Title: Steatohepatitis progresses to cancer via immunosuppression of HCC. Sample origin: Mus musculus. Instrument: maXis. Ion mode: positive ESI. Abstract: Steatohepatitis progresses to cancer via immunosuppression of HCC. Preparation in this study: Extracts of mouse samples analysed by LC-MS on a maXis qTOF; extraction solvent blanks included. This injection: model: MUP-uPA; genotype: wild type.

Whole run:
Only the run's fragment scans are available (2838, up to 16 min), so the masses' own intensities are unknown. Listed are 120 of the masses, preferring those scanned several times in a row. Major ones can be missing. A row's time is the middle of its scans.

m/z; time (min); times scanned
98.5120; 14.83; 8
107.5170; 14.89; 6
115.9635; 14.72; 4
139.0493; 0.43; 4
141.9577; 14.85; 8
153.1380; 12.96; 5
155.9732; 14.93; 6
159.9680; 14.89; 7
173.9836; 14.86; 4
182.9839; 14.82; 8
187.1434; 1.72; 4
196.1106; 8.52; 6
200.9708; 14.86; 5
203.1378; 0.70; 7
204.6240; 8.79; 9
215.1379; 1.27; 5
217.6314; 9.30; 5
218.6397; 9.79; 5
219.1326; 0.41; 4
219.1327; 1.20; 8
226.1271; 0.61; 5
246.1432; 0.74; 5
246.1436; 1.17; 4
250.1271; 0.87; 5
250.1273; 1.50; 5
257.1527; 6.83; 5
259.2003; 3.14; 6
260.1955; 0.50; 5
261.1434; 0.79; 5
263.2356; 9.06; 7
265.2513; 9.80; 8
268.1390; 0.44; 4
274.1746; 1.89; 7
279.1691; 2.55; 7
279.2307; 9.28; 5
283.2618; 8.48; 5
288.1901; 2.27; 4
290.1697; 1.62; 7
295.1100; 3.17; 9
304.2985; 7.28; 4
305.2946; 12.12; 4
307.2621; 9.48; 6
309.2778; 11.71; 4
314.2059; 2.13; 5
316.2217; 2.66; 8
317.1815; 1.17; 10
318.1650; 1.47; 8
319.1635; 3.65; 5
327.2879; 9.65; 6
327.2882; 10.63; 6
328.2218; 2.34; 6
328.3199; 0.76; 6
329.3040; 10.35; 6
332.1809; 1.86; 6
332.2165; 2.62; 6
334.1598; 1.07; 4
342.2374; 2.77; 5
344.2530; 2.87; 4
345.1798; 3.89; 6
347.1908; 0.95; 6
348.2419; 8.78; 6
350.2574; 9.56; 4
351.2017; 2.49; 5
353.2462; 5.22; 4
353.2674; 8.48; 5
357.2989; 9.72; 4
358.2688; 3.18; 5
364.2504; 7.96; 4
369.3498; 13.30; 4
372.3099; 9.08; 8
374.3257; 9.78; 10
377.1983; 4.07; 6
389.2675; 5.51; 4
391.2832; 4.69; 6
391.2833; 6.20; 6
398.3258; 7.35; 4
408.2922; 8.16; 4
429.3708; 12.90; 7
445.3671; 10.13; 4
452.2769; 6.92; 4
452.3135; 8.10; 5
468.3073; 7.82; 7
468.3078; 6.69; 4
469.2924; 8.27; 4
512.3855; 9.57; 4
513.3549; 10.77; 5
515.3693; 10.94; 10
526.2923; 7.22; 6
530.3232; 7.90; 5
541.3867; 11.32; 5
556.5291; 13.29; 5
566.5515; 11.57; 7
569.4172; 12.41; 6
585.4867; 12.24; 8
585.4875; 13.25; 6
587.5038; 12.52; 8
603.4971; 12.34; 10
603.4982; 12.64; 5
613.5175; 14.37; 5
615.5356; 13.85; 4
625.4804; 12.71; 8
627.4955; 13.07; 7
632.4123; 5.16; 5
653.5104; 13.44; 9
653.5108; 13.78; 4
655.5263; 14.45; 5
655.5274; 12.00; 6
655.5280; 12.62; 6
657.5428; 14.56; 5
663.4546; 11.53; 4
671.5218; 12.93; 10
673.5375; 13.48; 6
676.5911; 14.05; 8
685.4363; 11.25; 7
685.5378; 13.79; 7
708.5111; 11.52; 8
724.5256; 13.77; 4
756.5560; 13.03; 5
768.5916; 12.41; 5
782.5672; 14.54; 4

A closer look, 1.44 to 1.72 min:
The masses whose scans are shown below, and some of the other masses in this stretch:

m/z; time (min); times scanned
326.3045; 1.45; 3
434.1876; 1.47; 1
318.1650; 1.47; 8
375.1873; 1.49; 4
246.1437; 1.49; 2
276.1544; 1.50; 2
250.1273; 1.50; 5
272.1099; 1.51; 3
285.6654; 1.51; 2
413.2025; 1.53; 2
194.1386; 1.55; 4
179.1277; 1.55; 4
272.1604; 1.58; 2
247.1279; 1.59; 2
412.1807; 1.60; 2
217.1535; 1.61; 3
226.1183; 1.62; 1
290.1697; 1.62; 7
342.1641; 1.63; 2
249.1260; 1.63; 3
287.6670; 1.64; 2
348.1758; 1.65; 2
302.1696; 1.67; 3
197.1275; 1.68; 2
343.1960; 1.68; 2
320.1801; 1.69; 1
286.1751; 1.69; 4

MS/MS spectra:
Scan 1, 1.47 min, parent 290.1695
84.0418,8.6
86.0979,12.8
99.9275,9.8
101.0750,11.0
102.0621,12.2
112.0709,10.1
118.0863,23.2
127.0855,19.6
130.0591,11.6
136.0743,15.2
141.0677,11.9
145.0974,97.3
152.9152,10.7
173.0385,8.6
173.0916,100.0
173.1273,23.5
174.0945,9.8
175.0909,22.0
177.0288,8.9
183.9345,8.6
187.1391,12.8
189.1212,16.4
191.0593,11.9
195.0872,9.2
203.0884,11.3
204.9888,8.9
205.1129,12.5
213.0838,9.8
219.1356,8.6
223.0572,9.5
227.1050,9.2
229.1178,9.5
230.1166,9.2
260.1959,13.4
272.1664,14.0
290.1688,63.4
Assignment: Best ion formula, uncertain: C12H24N3O5+. A better scan would help confirm this. (p = 0.86).
Fragment ions:
  290.1688: precursor
  229.1178: C10H17N2O4+ (C2H7NO lost)
  189.1212: C8H17N2O3+ (C4H7NO2 lost)
  173.1273: C8H17N2O2+ (C4H7NO3 lost)
  173.0916: C7H13N2O3+ (C5H11NO2 lost)
  145.0974: C6H13N2O2+ (C6H11NO3 lost)
  136.0743: C8H10NO+
  130.0591: C4H8N3O2+ (C8H16O3 lost)
  127.0855: C6H11N2O+ (C6H13NO4 lost)
  118.0863: C5H12NO2+ (C7H12N2O3 lost)
Structure candidates for C12H23N3O5 [M+H]+, most likely first:
  Ala-Ser-Ile, CCC(C)C(NC(=O)C(CO)NC(=O)C(C)N)C(=O)O, p=0.11
  something else, p=0.89

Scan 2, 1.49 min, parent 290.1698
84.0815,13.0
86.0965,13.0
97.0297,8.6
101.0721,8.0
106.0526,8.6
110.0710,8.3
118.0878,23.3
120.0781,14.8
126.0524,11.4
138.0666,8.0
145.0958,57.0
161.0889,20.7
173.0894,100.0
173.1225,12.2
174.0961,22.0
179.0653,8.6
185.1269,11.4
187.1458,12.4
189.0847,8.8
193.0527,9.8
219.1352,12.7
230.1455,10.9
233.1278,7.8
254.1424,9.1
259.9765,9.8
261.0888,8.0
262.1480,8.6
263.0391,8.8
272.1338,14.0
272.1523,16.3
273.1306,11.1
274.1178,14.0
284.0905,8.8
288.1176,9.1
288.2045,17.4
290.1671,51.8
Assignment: Best ion formula, uncertain: C12H24N3O5+. A better scan would help confirm this.

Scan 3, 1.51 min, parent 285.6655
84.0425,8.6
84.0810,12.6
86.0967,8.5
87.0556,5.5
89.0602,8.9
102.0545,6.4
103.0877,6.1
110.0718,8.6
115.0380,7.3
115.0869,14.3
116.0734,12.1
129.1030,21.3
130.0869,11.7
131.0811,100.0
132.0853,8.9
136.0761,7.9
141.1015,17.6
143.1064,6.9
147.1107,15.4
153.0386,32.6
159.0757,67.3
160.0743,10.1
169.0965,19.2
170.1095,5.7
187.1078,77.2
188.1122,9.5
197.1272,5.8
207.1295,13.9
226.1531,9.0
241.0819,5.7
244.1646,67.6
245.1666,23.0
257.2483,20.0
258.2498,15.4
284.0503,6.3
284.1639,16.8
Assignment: Fragments with one fitting formula: 84.0810 C5H10N+.

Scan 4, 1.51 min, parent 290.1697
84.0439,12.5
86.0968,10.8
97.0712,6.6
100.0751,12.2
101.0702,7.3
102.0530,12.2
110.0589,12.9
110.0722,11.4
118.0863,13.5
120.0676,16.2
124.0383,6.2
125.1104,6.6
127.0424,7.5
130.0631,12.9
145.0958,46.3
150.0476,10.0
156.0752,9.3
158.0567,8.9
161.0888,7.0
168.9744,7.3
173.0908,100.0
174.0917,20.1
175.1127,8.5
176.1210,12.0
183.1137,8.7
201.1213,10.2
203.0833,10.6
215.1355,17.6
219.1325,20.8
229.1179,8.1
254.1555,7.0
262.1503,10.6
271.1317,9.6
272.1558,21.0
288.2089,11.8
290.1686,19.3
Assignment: Best ion formula, uncertain: C12H24N3O5+. A better scan would help confirm this. (p = 0.86).
Fragment ions:
  290.1686: precursor
  229.1179: C10H17N2O4+ (C2H7NO lost)
  219.1325: C9H19N2O4+ (C3H5NO lost)
  201.1213: C9H17N2O3+ (C3H7NO2 lost)
  183.1137: C9H15N2O2+ (C3H9NO3 lost)
  173.0908: C7H13N2O3+ (C5H11NO2 lost)
  156.0752: C6H10N3O2+ (C6H14O3 lost)
  145.0958: C6H13N2O2+ (C6H11NO3 lost)
  130.0631: C9H8N+
  124.0383: C6H6NO2+
  118.0863: C5H12NO2+ (C7H12N2O3 lost)
  110.0589: C6H8NO+ (C6H16N2O4 lost)
  102.0530: C4H8NO2+ (C8H16N2O3 lost)
  101.0702: C4H9N2O+ (C8H15NO4 lost)
  100.0751: C5H10NO+ (C7H14N2O4 lost)
  86.0968: C5H12N+
  84.0439: C4H6NO+
Structure candidates for C12H23N3O5 [M+H]+, most likely first:
  Ala-Ser-Ile, CCC(C)C(NC(=O)C(CO)NC(=O)C(C)N)C(=O)O, p=0.11
  something else, p=0.89

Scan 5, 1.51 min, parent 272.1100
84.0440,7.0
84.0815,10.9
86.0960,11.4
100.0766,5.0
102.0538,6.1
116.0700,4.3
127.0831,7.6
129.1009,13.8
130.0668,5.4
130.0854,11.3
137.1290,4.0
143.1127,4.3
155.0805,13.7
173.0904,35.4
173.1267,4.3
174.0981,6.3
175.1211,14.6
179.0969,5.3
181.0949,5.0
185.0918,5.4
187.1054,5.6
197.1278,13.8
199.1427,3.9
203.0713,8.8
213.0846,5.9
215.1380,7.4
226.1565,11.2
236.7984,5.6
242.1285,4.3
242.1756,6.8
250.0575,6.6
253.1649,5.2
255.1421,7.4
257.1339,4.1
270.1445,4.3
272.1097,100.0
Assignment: Best ion formula, uncertain: C10H19NNaO6+. Another ion of the same compound would help confirm this.

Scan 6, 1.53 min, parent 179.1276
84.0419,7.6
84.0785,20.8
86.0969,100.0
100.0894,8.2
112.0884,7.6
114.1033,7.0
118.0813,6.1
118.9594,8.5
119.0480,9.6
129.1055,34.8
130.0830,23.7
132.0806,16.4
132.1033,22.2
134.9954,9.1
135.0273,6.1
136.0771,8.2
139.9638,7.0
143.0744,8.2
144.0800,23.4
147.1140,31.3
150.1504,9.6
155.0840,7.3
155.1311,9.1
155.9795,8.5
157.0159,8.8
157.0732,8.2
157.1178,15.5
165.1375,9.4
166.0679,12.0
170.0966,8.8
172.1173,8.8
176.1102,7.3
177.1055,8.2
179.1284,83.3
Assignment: Fragments with one fitting formula: 132.0806 C9H10N+, 86.0969 C5H12N+. Possible markers: 86.0969 (leucine or isoleucine immonium).

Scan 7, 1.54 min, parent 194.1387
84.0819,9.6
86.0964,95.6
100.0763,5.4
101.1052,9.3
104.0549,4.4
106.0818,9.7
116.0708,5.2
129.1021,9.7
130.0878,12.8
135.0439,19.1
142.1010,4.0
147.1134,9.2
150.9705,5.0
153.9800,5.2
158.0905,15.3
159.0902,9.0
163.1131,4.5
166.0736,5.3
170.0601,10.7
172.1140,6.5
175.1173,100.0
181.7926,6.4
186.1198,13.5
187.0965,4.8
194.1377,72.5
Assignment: Fragments with one fitting formula: 86.0964 C5H12N+. Possible markers: 86.0964 (leucine or isoleucine immonium).

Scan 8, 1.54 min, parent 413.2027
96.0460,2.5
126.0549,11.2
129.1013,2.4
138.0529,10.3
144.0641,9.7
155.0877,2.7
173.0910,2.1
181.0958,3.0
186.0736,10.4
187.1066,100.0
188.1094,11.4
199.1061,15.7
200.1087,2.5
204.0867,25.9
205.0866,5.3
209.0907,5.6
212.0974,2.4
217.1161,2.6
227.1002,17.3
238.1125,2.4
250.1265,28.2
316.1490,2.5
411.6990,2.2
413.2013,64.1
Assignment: C18H29N4O7+; most likely C18H28N4O7 as [M+H]+. No structure assigned. (p = 0.96).
Fragment ions:
  413.2013: precursor
  250.1265: C10H20NO6+ (C8H9N3O lost)
  227.1002: C10H15N2O4+ (C8H14N2O3 lost)
  209.0907: C10H13N2O3+
  205.0866: C12H13O3+
  204.0867: C8H14NO5+
  199.1061: C9H15N2O3+
  187.1066: C8H15N2O3+
  144.0641: C6H10NO3+
  126.0549: C6H8NO2+
Structure candidates for C18H28N4O7 [M+H]+, most likely first:
  CC(NC(=O)C1CCCN1C(=O)C(CCC(=O)O)NC(=O)C1CCCN1)C(=O)O (in silico), p=0.16
  something else, p=0.84

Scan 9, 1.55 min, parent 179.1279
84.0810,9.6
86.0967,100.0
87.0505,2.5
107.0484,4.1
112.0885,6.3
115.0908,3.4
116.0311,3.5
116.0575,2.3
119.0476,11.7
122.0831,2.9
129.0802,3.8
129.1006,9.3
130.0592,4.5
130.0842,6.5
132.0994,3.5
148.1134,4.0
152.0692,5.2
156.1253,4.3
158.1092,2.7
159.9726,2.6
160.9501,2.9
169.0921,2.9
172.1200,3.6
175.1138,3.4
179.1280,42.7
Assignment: Candidate ion formulas, none certain: C9H15N4+, score 0.10. Fragments with one fitting formula: 86.0967 C5H12N+, 84.0810 C5H10N+. Possible markers: 86.0967 (leucine or isoleucine immonium).

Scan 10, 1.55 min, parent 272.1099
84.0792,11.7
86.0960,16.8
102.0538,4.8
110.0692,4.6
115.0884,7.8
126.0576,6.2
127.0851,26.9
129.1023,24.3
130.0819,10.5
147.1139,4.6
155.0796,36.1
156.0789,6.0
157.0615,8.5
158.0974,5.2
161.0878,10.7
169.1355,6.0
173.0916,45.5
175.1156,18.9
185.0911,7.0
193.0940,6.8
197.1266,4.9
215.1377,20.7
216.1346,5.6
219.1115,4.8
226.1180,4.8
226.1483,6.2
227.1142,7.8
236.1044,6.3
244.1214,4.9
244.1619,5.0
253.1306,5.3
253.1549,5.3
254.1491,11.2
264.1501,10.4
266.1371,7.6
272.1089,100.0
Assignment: Best ion formula, uncertain: C10H19NNaO6+. Another ion of the same compound would help confirm this.

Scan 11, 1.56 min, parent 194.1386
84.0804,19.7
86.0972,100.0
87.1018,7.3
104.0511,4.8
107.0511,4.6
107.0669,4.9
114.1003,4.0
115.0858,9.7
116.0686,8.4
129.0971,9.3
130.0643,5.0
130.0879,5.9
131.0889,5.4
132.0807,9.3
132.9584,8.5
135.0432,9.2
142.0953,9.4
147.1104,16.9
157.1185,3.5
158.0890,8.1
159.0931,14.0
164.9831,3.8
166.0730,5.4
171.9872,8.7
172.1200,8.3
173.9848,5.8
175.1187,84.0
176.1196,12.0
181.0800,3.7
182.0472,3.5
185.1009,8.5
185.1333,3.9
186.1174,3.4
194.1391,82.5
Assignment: Candidate ion formulas, none certain: C8H20NO4+, score 0.16. Fragments with one fitting formula: 115.0858 C5H11N2O+, 86.0972 C5H12N+. Possible markers: 86.0972 (leucine or isoleucine immonium).

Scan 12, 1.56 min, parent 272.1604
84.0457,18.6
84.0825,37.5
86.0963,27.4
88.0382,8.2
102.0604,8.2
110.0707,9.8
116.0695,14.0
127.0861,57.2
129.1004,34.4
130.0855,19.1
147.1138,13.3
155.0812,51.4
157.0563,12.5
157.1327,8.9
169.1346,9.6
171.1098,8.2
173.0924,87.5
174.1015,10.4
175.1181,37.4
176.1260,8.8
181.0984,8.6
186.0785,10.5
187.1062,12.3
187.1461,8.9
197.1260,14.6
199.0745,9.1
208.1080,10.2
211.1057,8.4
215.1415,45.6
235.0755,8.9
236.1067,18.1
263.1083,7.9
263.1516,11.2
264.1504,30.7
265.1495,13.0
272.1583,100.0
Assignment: C12H22N3O4+; most likely C12H21N3O4 as [M+H]+. No structure assigned. A better scan would help confirm this. (p = 0.81).
Fragment ions:
  272.1583: precursor
  211.1057: C10H15N2O3+ (C2H7NO lost)
  208.1080: C10H14N3O2+
  197.1260: C10H17N2O2+ (C2H5NO2 lost)
  187.1062: C8H15N2O3+ (C4H7NO lost)
  176.1260: C8H18NO3+ (C4H4N2O lost)
  174.1015: C10H12N3+
  173.0924: C7H13N2O3+ (C5H9NO lost)
  169.1346: C9H17N2O+ (C3H5NO3 lost)
  157.1327: C8H17N2O+ (C4H5NO3 lost)
  155.0812: C7H11N2O2+ (C5H11NO2 lost)
  130.0855: C6H12NO2+ (C6H10N2O2 lost)
  129.1004: C6H13N2O+ (C6H9NO3 lost)
  127.0861: C6H11N2O+ (C6H11NO3 lost)
  116.0695: C5H10NO2+ (C7H12N2O2 lost)
  110.0707: C5H8N3+ (C7H14O4 lost)
  88.0382: C3H6NO2+ (C9H16N2O2 lost)
  86.0963: C5H12N+ (C7H10N2O4 lost)

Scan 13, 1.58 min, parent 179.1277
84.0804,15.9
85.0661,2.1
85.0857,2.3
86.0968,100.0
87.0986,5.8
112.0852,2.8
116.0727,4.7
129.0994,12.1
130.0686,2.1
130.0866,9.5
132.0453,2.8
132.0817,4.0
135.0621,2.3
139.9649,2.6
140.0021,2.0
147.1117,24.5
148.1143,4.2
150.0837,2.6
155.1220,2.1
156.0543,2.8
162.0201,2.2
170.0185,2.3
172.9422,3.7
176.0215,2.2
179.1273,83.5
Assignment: Fragments with one fitting formula: 86.0968 C5H12N+, 84.0804 C5H10N+. Possible markers: 86.0968 (leucine or isoleucine immonium), 84.0804 (lysine or pipecolate immonium).

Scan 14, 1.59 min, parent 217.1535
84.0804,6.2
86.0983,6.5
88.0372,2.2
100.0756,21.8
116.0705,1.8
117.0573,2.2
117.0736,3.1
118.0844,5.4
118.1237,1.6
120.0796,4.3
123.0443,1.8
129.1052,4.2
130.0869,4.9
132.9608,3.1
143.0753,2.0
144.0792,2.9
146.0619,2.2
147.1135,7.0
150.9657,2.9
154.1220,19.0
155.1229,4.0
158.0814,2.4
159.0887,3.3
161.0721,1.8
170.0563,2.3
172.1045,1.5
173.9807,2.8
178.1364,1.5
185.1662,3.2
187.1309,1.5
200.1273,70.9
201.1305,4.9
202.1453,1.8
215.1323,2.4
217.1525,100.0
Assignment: C10H21N2O3+; most likely C10H20N2O3 as [M+H]+. No structure assigned. (p = 0.96). Likely class: Carboxylic acids and derivatives.
Fragment ions:
  217.1525: precursor
  200.1273: C10H18NO3+ (NH3 lost)
  154.1220: C9H16NO+ (CH5NO2 lost)
  147.1135: C6H15N2O2+ (C4H6O lost)
  130.0869: C6H12NO2+ (C4H9NO lost)
  120.0796: C8H10N+
  118.0844: C5H12NO2+ (C5H9NO lost)
  100.0756: C5H10NO+ (C5H11NO2 lost)
  84.0804: C5H10N+ (C5H11NO3 lost)
Structure candidates for C10H20N2O3 [M+H]+, most likely first:
  2-(5-aminopentanoylamino)-3-methylbutanoic acid, CC(C)C(NC(=O)CCCCN)C(=O)O, p=0.34
  something else, p=0.66

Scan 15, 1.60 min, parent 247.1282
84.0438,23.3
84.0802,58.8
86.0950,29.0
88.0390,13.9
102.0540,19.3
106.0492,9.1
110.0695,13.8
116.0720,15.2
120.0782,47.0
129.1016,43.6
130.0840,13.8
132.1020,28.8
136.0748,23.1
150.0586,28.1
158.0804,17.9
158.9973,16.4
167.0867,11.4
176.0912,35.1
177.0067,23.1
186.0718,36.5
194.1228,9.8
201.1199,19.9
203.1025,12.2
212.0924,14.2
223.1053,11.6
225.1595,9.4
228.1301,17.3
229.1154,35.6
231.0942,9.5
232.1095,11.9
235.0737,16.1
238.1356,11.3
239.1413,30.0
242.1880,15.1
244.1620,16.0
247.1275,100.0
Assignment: Best ion formula, uncertain: C10H19N2O5+. (p = 0.78). Likely class: Carboxylic acids and derivatives.
Fragment ions:
  247.1275: precursor
  229.1154: C10H17N2O4+ (H2O lost)
  212.0924: C10H14NO4+ (H2O + NH3 lost)
  203.1025: C8H15N2O4+ (C2H4O lost)
  176.0912: C7H14NO4+ (C3H5NO lost)
  158.0804: C7H12NO3+ (C3H7NO2 lost)
  136.0748: C8H10NO+
  132.1020: C6H14NO2+ (C4H5NO3 lost)
  129.1016: C6H13N2O+ (C4H6O4 lost)
  106.0492: C3H8NO3+ (C7H11NO2 lost)
  102.0540: C4H8NO2+ (C6H11NO3 lost)
  88.0390: C3H6NO2+ (C7H13NO3 lost)
  86.0950: C5H12N+ (C5H7NO5 lost)
  84.0802: C5H10N+ (C5H9NO5 lost)
  84.0438: C4H6NO+ (C6H13NO4 lost)

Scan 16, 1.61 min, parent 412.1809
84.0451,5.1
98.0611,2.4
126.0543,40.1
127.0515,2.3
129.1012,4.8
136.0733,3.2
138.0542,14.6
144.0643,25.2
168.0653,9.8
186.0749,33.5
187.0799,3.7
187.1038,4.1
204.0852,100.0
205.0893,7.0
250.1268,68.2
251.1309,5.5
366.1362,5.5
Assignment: C16H30NO11+; most likely C16H29NO11 as [M+H]+. No structure assigned. (p = 0.99). Likely class: Organooxygen compounds.
Fragment ions:
  366.1362: C14H24NO10+ (C2H6O lost)
  250.1268: C10H20NO6+ (C6H10O5 lost)
  204.0852: C8H14NO5+
  186.0749: C8H12NO4+
  168.0653: C8H10NO3+
  144.0643: C6H10NO3+
  138.0542: C7H8NO2+
  126.0543: C6H8NO2+
  84.0451: C4H6NO+
Structure candidates for C16H29NO11 [M+H]+, most likely first:
  CCOC1OC(CO)C(O)C(OC2OC(CO)C(O)C(O)C2O)C1NC(C)=O (in silico), p=0.16
  CCOC1OC(CO)C(O)C(OC2OC(CO)C(O)C(O)C2NC(C)=O)C1O, p=0.03
  something else, p=0.81

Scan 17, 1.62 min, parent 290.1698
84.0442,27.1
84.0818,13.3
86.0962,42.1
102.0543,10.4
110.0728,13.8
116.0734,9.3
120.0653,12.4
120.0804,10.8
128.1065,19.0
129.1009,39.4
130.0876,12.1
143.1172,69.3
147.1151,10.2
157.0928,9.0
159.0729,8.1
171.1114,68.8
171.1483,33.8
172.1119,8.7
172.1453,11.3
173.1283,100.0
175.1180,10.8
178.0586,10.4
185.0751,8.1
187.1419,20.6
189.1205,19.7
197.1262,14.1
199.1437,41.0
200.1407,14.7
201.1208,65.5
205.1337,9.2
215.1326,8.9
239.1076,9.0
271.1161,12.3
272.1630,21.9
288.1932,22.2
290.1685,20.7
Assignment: Best ion formula, uncertain: C12H24N3O5+. (p = 0.63).
Fragment ions:
  290.1685: precursor
  201.1208: C9H17N2O3+ (C3H7NO2 lost)
  199.1437: C10H19N2O2+ (C2H5NO3 lost)
  197.1262: C10H17N2O2+ (C2H7NO3 lost)
  187.1419: C9H19N2O2+ (C3H5NO3 lost)
  173.1283: C8H17N2O2+ (C4H7NO3 lost)
  171.1483: C9H19N2O+ (C3H5NO4 lost)
  171.1114: C8H15N2O2+ (C4H9NO3 lost)
  147.1151: C11H15+
  143.1172: C7H15N2O+ (C5H9NO4 lost)
  129.1009: C6H13N2O+ (C6H11NO4 lost)
  128.1065: C7H14NO+ (C5H10N2O4 lost)
  120.0804: C8H10N+
  120.0653: C4H10NO3+ (C8H14N2O2 lost)
  102.0543: C4H8NO2+ (C8H16N2O3 lost)
  86.0962: C5H12N+
  84.0818: C5H10N+
  84.0442: C4H6NO+
Structure candidates for C12H23N3O5 [M+H]+, most likely first:
  Ala-Val-Thr, CC(N)C(=O)NC(C(=O)NC(C(=O)O)C(C)O)C(C)C, p=0.07
  Gly-Leu-Thr, CC(C)CC(NC(=O)CN)C(=O)NC(C(=O)O)C(C)O, p=0.07
  Gly-Ile-Thr, CCC(C)C(NC(=O)CN)C(=O)NC(C(=O)O)C(C)O, p=0.05
  CCCC(NC(=O)C(C)N)C(=O)NC(C(=O)O)C(C)O (in silico), p=0.04
  something else, p=0.77

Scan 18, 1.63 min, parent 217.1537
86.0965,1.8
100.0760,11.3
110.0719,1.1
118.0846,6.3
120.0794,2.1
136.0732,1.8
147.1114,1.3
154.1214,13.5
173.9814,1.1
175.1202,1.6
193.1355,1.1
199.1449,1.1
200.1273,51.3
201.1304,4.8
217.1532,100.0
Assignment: C10H21N2O3+; most likely C10H20N2O3 as [M+H]+. No structure assigned. (p = 0.99). Likely class: Carboxylic acids and derivatives.
Fragment ions:
  217.1532: precursor
  200.1273: C10H18NO3+ (NH3 lost)
  154.1214: C9H16NO+ (CH5NO2 lost)
  120.0794: C8H10N+
  118.0846: C5H12NO2+ (C5H9NO lost)
  100.0760: C5H10NO+ (C5H11NO2 lost)
Structure candidates for C10H20N2O3 [M+H]+, most likely first:
  2-(5-aminopentanoylamino)-3-methylbutanoic acid, CC(C)C(NC(=O)CCCCN)C(=O)O, p=0.34
  something else, p=0.66

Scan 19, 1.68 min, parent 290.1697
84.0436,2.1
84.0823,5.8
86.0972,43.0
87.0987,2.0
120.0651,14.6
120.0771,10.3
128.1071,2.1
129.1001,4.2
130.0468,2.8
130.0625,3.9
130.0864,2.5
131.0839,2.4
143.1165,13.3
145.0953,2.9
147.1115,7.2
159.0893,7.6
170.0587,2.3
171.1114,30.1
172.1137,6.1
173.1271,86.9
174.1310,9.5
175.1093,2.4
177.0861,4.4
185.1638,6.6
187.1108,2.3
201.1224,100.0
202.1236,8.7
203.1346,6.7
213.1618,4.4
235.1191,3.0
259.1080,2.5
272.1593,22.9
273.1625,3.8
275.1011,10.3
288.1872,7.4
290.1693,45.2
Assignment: C12H24N3O5+; most likely C12H23N3O5 as [M+H]+. No structure assigned. (p = 0.98).
Fragment ions:
  290.1693: precursor
  272.1593: C12H22N3O4+ (H2O lost)
  201.1224: C9H17N2O3+ (C3H7NO2 lost)
  185.1638: C10H21N2O+ (C2H3NO4 lost)
  177.0861: C6H13N2O4+ (C6H11NO lost)
  173.1271: C8H17N2O2+ (C4H7NO3 lost)
  171.1114: C8H15N2O2+ (C4H9NO3 lost)
  147.1115: C6H15N2O2+ (C6H9NO3 lost)
  143.1165: C7H15N2O+ (C5H9NO4 lost)
  120.0771: C3H10N3O2+ (C9H14O3 lost)
  120.0651: C4H10NO3+ (C8H14N2O2 lost)
  86.0972: C5H12N+

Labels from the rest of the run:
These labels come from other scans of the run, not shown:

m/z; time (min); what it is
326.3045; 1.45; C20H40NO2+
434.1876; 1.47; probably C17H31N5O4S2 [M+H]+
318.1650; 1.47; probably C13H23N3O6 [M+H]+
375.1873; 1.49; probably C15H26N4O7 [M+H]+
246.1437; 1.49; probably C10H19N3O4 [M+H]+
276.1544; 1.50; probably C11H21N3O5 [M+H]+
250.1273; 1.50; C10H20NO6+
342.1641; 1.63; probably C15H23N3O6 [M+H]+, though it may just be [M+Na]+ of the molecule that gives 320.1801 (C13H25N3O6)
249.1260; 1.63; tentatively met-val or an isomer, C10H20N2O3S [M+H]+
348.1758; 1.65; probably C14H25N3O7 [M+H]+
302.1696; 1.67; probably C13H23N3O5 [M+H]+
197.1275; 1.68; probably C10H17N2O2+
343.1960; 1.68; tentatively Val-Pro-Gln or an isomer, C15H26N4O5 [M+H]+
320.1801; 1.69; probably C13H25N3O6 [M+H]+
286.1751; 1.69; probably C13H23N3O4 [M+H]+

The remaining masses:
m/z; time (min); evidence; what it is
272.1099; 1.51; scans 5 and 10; tentatively C10H19NNaO6+
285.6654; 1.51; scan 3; unlabelled
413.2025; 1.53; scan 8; probably C18H28N4O7 [M+H]+
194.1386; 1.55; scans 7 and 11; unlabelled
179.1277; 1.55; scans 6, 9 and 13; unlabelled
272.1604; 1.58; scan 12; probably C12H21N3O4 [M+H]+
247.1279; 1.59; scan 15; tentatively C10H19N2O5+
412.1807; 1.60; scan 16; probably C16H29NO11 [M+H]+
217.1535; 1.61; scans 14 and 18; probably C10H20N2O3 [M+H]+
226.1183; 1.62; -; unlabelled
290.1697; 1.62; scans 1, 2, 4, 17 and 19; probably C12H23N3O5 [M+H]+
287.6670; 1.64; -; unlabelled